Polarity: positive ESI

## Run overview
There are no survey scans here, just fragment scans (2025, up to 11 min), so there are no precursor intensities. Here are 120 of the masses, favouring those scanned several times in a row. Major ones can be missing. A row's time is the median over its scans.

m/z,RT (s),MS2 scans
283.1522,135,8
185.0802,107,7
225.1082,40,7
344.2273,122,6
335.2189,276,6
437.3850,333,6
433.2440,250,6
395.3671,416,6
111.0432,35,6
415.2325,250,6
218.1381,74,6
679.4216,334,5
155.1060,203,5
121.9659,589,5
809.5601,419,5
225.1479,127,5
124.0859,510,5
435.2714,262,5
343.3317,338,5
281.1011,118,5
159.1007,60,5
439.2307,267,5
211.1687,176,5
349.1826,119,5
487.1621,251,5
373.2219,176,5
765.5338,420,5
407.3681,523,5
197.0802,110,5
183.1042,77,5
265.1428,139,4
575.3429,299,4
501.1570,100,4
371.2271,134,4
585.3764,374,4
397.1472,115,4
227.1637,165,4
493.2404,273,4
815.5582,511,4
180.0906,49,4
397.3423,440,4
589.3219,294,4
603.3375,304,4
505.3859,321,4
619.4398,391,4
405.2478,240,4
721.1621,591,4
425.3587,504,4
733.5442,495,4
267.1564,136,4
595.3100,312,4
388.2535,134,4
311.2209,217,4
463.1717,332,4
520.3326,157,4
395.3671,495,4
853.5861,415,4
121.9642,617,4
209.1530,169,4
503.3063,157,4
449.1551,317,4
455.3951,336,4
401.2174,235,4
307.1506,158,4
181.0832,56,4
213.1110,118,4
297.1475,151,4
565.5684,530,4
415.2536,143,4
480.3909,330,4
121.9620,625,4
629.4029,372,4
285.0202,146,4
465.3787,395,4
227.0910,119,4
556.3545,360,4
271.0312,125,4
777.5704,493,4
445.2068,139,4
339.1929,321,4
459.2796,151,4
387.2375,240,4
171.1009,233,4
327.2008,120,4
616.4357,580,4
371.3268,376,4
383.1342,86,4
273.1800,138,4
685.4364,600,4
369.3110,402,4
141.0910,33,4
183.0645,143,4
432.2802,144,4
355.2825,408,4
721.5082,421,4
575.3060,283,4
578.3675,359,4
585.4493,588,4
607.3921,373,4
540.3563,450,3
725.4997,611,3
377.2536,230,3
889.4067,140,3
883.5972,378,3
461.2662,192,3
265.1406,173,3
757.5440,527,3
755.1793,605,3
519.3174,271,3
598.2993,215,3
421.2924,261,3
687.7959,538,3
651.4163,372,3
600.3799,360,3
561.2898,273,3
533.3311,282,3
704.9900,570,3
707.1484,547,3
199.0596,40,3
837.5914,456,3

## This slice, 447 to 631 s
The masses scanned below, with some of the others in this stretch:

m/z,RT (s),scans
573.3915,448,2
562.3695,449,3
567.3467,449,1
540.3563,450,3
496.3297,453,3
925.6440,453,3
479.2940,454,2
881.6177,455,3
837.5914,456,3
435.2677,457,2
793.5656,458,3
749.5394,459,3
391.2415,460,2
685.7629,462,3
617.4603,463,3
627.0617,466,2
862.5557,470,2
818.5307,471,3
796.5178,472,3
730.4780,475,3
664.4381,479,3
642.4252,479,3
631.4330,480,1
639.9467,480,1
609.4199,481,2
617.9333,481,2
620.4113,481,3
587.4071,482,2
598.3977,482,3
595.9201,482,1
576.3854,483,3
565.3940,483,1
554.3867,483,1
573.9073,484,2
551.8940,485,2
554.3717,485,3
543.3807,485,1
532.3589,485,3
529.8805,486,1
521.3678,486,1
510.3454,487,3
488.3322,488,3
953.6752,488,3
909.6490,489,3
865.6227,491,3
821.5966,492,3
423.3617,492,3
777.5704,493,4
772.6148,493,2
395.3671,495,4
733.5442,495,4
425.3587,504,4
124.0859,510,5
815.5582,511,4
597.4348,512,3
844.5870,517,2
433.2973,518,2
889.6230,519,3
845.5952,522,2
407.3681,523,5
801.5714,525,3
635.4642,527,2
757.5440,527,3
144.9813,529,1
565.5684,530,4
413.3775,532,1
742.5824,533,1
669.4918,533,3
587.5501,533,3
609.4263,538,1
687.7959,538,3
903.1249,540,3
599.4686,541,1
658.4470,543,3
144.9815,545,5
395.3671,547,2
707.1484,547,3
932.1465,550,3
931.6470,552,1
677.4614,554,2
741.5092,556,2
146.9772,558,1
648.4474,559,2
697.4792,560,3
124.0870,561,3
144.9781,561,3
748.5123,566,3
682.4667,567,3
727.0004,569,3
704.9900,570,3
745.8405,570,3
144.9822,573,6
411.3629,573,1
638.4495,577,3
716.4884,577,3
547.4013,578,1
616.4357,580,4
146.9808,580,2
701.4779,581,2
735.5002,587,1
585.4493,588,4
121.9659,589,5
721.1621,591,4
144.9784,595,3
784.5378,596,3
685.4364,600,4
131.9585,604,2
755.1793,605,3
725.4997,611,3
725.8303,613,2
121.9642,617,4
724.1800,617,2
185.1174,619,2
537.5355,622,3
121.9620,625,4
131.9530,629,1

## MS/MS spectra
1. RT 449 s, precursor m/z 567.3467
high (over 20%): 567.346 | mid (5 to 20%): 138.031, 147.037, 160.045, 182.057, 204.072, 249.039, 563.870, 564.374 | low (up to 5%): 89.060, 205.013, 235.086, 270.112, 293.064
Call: By mass alone: 89.060 C4H9O2+. Commonly read as 89.060 (polyethylene glycol unit), though other structures fit.

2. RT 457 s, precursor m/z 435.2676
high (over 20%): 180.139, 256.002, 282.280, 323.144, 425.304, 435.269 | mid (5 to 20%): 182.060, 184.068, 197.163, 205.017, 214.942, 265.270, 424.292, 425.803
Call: Unknown.

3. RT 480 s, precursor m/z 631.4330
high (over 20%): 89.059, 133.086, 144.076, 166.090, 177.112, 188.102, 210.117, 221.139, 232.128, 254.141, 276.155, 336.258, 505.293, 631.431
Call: By mass alone: 144.076 C5H10N3O2+, 133.086 C6H13O3+, 89.059 C4H9O2+. Commonly read as 133.086 (polyethylene glycol unit), 89.059 (polyethylene glycol unit), though other structures fit.

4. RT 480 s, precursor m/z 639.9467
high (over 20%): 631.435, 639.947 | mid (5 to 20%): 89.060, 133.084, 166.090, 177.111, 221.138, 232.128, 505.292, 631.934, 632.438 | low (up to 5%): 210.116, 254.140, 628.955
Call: By mass alone: 89.060 C4H9O2+. Commonly read as 89.060 (polyethylene glycol unit), though other structures fit.

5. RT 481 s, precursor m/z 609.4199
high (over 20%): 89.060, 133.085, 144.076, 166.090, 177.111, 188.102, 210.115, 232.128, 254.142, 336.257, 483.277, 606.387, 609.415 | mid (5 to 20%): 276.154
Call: By mass alone: 144.076 C5H10N3O2+, 133.085 C6H13O3+, 89.060 C4H9O2+. Commonly read as 133.085 (polyethylene glycol unit), 89.060 (polyethylene glycol unit), though other structures fit.

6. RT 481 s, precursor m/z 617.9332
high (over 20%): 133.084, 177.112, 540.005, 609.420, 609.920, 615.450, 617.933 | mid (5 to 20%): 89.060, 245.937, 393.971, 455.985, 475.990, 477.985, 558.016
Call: Reads as inorganic or metal-containing ion. This scan alone may not settle the call.

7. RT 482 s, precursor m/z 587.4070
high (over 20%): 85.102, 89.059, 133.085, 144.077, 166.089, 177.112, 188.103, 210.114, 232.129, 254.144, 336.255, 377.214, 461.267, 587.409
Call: By mass alone: 133.085 C6H13O3+, 89.059 C4H9O2+. Commonly read as 133.085 (polyethylene glycol unit), 89.059 (polyethylene glycol unit), though other structures fit.

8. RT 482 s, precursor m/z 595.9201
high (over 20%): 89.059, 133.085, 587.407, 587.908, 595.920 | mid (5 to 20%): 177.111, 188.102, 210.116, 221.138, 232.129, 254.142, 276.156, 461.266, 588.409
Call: By mass alone: 89.059 C4H9O2+. Commonly read as 89.059 (polyethylene glycol unit), though other structures fit.

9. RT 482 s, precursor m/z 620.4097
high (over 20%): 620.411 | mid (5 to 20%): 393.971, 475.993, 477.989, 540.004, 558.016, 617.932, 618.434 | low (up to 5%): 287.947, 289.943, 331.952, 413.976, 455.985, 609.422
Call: Unassigned.

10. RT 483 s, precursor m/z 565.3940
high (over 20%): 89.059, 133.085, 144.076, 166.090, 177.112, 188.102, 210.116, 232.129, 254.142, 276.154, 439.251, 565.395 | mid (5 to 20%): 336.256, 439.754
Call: By mass alone: 144.076 C5H10N3O2+, 89.059 C4H9O2+. Commonly read as 89.059 (polyethylene glycol unit), though other structures fit.

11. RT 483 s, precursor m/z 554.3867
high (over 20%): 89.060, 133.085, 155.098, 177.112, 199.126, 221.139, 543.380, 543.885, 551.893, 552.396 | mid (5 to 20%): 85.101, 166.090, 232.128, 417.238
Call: By mass alone: 133.085 C6H13O3+, 89.060 C4H9O2+, 85.101 C6H13+. Commonly read as 133.085 (polyethylene glycol unit), 89.060 (polyethylene glycol unit), though other structures fit.

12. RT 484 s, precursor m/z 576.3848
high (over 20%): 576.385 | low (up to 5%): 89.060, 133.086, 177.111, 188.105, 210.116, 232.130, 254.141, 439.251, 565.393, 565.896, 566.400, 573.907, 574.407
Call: By mass alone: 133.086 C6H13O3+, 89.060 C4H9O2+. Commonly read as 133.086 (polyethylene glycol unit), 89.060 (polyethylene glycol unit), though other structures fit.

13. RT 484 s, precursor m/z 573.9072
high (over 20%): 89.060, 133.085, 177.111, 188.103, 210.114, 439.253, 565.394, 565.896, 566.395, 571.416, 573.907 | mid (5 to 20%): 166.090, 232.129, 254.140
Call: By mass alone: 133.085 C6H13O3+, 89.060 C4H9O2+. Commonly read as 133.085 (polyethylene glycol unit), 89.060 (polyethylene glycol unit), though other structures fit.

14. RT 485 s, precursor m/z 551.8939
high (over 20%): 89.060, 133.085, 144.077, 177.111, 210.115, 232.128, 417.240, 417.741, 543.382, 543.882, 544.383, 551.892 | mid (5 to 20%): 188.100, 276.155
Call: By mass alone: 133.085 C6H13O3+, 89.060 C4H9O2+. Commonly read as 133.085 (polyethylene glycol unit), 89.060 (polyethylene glycol unit), though other structures fit.

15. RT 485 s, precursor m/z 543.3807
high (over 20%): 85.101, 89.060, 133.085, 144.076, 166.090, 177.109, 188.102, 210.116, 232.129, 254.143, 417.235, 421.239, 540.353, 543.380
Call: By mass alone: 133.085 C6H13O3+, 85.101 C6H13+. Commonly read as 133.085 (polyethylene glycol unit), though other structures fit.

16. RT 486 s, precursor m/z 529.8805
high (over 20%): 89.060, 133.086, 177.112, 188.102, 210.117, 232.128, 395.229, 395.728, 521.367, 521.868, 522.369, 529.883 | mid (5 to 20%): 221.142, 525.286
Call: By mass alone: 133.086 C6H13O3+, 89.060 C4H9O2+. Commonly read as 133.086 (polyethylene glycol unit), 89.060 (polyethylene glycol unit), though other structures fit.

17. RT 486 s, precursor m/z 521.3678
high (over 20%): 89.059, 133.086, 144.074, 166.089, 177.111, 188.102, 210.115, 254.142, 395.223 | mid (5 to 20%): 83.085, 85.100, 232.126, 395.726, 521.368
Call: By mass alone: 89.059 C4H9O2+, 83.085 C6H11+. Commonly read as 89.059 (polyethylene glycol unit), though other structures fit.

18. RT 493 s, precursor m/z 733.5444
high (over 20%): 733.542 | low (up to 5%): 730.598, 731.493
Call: Tentative composition C38H78NaO11+. Another ion of the same compound would help confirm this.

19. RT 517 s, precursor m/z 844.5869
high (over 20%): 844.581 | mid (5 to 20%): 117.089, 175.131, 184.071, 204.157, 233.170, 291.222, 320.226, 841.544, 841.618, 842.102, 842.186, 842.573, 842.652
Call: Tentative composition C47H84NNaO8P+. Another ion of the same compound would help confirm this.

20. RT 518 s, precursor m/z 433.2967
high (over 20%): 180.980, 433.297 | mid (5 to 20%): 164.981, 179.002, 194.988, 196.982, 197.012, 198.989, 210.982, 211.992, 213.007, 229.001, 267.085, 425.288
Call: Not annotated.

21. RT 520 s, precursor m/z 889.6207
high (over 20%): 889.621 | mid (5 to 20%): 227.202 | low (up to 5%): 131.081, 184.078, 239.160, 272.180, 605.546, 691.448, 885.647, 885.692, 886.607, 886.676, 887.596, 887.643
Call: Tentative composition C46H90NaO14+. This scan alone may not settle the call.

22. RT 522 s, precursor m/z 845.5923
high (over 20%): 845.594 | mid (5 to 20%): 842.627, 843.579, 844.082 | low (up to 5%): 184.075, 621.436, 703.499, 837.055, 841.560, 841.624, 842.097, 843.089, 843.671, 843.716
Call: Tentative composition C44H86NaO13+. This scan alone may not settle the call.

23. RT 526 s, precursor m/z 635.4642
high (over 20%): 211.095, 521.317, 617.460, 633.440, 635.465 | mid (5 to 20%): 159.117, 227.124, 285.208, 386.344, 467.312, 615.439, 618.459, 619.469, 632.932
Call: Tentative composition C41H63O5+. This scan alone may not settle the call.

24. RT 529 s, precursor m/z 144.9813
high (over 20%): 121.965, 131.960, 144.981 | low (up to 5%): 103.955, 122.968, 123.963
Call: Reads as inorganic or metal-containing ion.

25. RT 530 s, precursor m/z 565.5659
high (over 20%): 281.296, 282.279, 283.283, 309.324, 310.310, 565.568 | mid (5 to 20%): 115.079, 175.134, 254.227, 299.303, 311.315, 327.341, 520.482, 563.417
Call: Ranked ion formulas (unconfirmed): C36H73N2O2+ 0.28.

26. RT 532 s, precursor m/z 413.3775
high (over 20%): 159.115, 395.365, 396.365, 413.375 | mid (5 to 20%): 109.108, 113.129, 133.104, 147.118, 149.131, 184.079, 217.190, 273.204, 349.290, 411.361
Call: The ion is C29H49O+.

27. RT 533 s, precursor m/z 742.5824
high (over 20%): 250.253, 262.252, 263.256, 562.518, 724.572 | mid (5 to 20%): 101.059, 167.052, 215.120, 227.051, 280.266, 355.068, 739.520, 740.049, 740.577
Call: C42H80NO9+; most likely C42H79NO9 as [M+H]+. No structure assigned.

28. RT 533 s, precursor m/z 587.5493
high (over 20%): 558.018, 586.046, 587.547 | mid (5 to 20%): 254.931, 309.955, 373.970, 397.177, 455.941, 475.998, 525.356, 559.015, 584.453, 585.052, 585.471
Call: Tentative composition C36H72N2NaO2+. Another ion of the same compound would help confirm this. Much of the strong signal is not assigned to this ion.

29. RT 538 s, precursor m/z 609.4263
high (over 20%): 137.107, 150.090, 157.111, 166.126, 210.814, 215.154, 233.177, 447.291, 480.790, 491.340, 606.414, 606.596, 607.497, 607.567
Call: By mass alone: 137.107 C8H13N2+.

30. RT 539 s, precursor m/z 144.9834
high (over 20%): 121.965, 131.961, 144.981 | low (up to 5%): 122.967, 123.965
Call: Reads as inorganic or metal-containing ion.

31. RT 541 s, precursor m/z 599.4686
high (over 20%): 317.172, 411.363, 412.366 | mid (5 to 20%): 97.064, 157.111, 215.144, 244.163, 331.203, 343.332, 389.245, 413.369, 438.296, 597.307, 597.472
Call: The ion is C38H63O5+. This scan alone may not settle the call.

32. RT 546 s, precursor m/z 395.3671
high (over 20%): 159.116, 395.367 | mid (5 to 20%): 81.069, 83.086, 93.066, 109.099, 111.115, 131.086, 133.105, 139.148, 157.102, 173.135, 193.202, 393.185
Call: Tentative composition C29H47+.

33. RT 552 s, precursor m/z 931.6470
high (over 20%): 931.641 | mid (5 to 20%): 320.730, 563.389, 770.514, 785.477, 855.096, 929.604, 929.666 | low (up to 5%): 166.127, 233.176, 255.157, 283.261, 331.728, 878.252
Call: Unassigned.

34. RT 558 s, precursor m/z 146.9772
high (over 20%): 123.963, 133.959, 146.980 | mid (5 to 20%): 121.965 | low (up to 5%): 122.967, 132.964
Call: Reads as inorganic or metal-containing ion.

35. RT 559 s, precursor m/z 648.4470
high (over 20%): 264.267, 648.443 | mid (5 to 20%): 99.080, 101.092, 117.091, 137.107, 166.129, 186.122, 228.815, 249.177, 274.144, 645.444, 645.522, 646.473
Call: Tentative composition C37H62NO8+.

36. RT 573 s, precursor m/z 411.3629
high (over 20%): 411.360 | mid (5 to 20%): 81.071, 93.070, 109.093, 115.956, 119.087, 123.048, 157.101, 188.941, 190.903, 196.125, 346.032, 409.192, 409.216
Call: Tentative composition C29H47O+. This scan alone may not settle the call.

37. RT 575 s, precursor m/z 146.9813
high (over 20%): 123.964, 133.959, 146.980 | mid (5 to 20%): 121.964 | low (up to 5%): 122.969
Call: Reads as inorganic or metal-containing ion.

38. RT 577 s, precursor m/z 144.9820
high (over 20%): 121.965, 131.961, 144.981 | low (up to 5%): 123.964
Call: Reads as inorganic or metal-containing ion.

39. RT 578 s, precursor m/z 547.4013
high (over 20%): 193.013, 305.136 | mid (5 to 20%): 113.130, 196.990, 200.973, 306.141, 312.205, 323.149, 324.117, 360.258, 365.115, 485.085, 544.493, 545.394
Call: Tentative composition C33H55O6+. Class: Benzene and substituted derivatives.
Fragment ions: 193.013 = C9H5O5+ | 305.136 = C17H21O5+ | 323.149 = C17H23O6+

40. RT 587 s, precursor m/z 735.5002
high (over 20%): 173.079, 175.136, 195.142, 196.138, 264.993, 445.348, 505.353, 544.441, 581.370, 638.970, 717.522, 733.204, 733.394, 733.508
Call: Tentative composition C42H71O10+. This scan alone may not settle the call.

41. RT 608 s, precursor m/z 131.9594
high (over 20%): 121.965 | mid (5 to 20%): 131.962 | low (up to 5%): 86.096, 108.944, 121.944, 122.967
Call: Reads as inorganic or metal-containing ion.

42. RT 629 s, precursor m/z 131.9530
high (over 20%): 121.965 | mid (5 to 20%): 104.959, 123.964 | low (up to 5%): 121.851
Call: Reads as inorganic or metal-containing ion.

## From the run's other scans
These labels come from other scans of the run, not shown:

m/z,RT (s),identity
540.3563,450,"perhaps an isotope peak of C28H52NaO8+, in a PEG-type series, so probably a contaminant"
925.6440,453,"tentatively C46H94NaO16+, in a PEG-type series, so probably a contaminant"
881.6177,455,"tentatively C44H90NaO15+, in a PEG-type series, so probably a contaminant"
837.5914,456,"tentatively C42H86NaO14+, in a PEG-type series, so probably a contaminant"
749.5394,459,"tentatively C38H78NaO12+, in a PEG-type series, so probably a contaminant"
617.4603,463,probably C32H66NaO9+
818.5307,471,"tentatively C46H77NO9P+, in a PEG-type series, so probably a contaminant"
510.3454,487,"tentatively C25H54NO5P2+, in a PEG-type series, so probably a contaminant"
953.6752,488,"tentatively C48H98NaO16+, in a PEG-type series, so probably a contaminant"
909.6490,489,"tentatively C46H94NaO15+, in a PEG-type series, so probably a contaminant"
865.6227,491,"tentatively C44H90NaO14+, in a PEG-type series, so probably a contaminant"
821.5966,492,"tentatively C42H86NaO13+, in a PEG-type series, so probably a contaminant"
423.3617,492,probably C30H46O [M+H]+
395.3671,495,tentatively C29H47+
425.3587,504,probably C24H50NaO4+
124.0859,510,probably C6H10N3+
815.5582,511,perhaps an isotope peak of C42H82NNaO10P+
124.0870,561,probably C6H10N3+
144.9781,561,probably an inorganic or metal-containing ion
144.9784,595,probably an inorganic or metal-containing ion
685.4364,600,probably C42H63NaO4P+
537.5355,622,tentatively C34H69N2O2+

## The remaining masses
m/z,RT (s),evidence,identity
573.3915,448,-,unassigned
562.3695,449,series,"probably a PEG-type polymer or detergent, in a series 44.026 Da apart in neutral mass"
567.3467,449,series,"probably a PEG-type polymer or detergent, in a series 44.026 Da apart in neutral mass"
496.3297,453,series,"probably a PEG-type polymer or detergent, in a series 44.026 Da apart in neutral mass"
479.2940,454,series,"probably a PEG-type polymer or detergent, in a series 44.026 Da apart in neutral mass"
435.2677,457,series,"probably a PEG-type polymer or detergent, in a series 44.026 Da apart in neutral mass"
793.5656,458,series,"probably a PEG-type polymer or detergent, in a series 44.026 Da apart in neutral mass"
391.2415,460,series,"probably a PEG-type polymer or detergent, in a series 44.026 Da apart in neutral mass"
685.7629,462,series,"probably a PEG-type polymer or detergent, in a series 44.026 Da apart in neutral mass"
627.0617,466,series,"probably a PEG-type polymer or detergent, in a series 44.026 Da apart in neutral mass"
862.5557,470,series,"probably a PEG-type polymer or detergent, in a series 44.026 Da apart in neutral mass"
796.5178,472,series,"probably a PEG-type polymer or detergent, in a series 44.026 Da apart in neutral mass"
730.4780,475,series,"probably a PEG-type polymer or detergent, in a series 44.026 Da apart in neutral mass"
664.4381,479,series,"probably a PEG-type polymer or detergent, in a series 44.026 Da apart in neutral mass"
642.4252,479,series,"probably a PEG-type polymer or detergent, in a series 44.026 Da apart in neutral mass"
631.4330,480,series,"probably a PEG-type polymer or detergent, in a series 44.026 Da apart in neutral mass"
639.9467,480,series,"probably a PEG-type polymer or detergent, in a series 44.026 Da apart in neutral mass"
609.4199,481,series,"probably a PEG-type polymer or detergent, in a series 44.026 Da apart in neutral mass"
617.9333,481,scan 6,"probably an inorganic or metal-containing ion, in a PEG-type series, so probably a contaminant"
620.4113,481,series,"probably a PEG-type polymer or detergent, in a series 44.026 Da apart in neutral mass"
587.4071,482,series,"probably a PEG-type polymer or detergent, in a series 44.026 Da apart in neutral mass"
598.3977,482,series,"probably a PEG-type polymer or detergent, in a series 44.026 Da apart in neutral mass"
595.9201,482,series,"probably a PEG-type polymer or detergent, in a series 44.026 Da apart in neutral mass"
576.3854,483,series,"probably a PEG-type polymer or detergent, in a series 44.026 Da apart in neutral mass"
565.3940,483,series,"probably a PEG-type polymer or detergent, in a series 44.026 Da apart in neutral mass"
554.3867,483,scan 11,unassigned
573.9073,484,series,"probably a PEG-type polymer or detergent, in a series 44.026 Da apart in neutral mass"
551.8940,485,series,"probably a PEG-type polymer or detergent, in a series 44.026 Da apart in neutral mass"
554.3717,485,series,"probably a PEG-type polymer or detergent, in a series 44.026 Da apart in neutral mass"
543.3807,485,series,"probably a PEG-type polymer or detergent, in a series 44.026 Da apart in neutral mass"
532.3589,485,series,"probably a PEG-type polymer or detergent, in a series 44.026 Da apart in neutral mass"
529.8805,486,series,"probably a PEG-type polymer or detergent, in a series 44.026 Da apart in neutral mass"
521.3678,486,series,"probably a PEG-type polymer or detergent, in a series 44.026 Da apart in neutral mass"
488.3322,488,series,"probably a PEG-type polymer or detergent, in a series 44.026 Da apart in neutral mass"
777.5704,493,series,"probably a PEG-type polymer or detergent, in a series 44.026 Da apart in neutral mass"
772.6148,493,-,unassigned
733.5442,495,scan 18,"tentatively C38H78NaO11+, in a PEG-type series, so probably a contaminant"
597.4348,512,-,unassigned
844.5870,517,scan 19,tentatively C47H84NNaO8P+
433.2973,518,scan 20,unassigned
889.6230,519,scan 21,"tentatively C46H90NaO14+, in a PEG-type series, so probably a contaminant"
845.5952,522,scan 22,"tentatively C44H86NaO13+, in a PEG-type series, so probably a contaminant"
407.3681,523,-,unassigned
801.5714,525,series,"probably a PEG-type polymer or detergent, in a series 44.026 Da apart in neutral mass"
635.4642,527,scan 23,tentatively C41H63O5+
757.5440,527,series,"probably a PEG-type polymer or detergent, in a series 44.026 Da apart in neutral mass"
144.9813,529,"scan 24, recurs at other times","probably an inorganic or metal-containing ion (perhaps background, or a peak's tail)"
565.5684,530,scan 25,unassigned
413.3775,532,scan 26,probably C29H49O+
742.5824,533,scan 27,probably C42H79NO9 [M+H]+
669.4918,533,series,"probably a PEG-type polymer or detergent, in a series 44.026 Da apart in neutral mass"
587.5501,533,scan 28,tentatively C36H72N2NaO2+ (the spectrum may be mixed)
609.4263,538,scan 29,unassigned
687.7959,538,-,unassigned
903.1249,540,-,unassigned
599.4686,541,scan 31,probably C38H63O5+
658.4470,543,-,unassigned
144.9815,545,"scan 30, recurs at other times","probably an inorganic or metal-containing ion (perhaps background, or a peak's tail)"
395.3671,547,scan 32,tentatively C29H47+
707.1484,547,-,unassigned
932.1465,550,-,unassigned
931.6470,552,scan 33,unassigned
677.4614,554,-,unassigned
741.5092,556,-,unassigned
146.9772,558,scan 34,probably an inorganic or metal-containing ion
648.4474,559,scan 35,tentatively C37H62NO8+
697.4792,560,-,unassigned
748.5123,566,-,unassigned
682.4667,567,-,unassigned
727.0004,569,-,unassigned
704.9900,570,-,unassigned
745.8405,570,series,"probably a PEG-type polymer or detergent, in a series 44.026 Da apart in neutral mass"
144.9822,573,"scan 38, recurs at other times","probably an inorganic or metal-containing ion (perhaps background, or a peak's tail)"
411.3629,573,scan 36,tentatively C29H47O+
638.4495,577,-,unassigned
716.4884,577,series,"probably a PEG-type polymer or detergent, in a series 44.026 Da apart in neutral mass"
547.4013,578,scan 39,tentatively C33H55O6+
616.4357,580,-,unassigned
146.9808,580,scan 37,probably an inorganic or metal-containing ion
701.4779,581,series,"probably a PEG-type polymer or detergent, in a series 44.026 Da apart in neutral mass"
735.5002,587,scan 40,tentatively C42H71O10+
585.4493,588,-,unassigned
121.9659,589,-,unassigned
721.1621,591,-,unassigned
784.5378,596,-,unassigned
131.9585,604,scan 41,probably an inorganic or metal-containing ion
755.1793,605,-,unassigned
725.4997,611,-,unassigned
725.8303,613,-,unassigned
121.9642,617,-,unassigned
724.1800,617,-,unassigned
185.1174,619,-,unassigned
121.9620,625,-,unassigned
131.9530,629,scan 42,probably an inorganic or metal-containing ion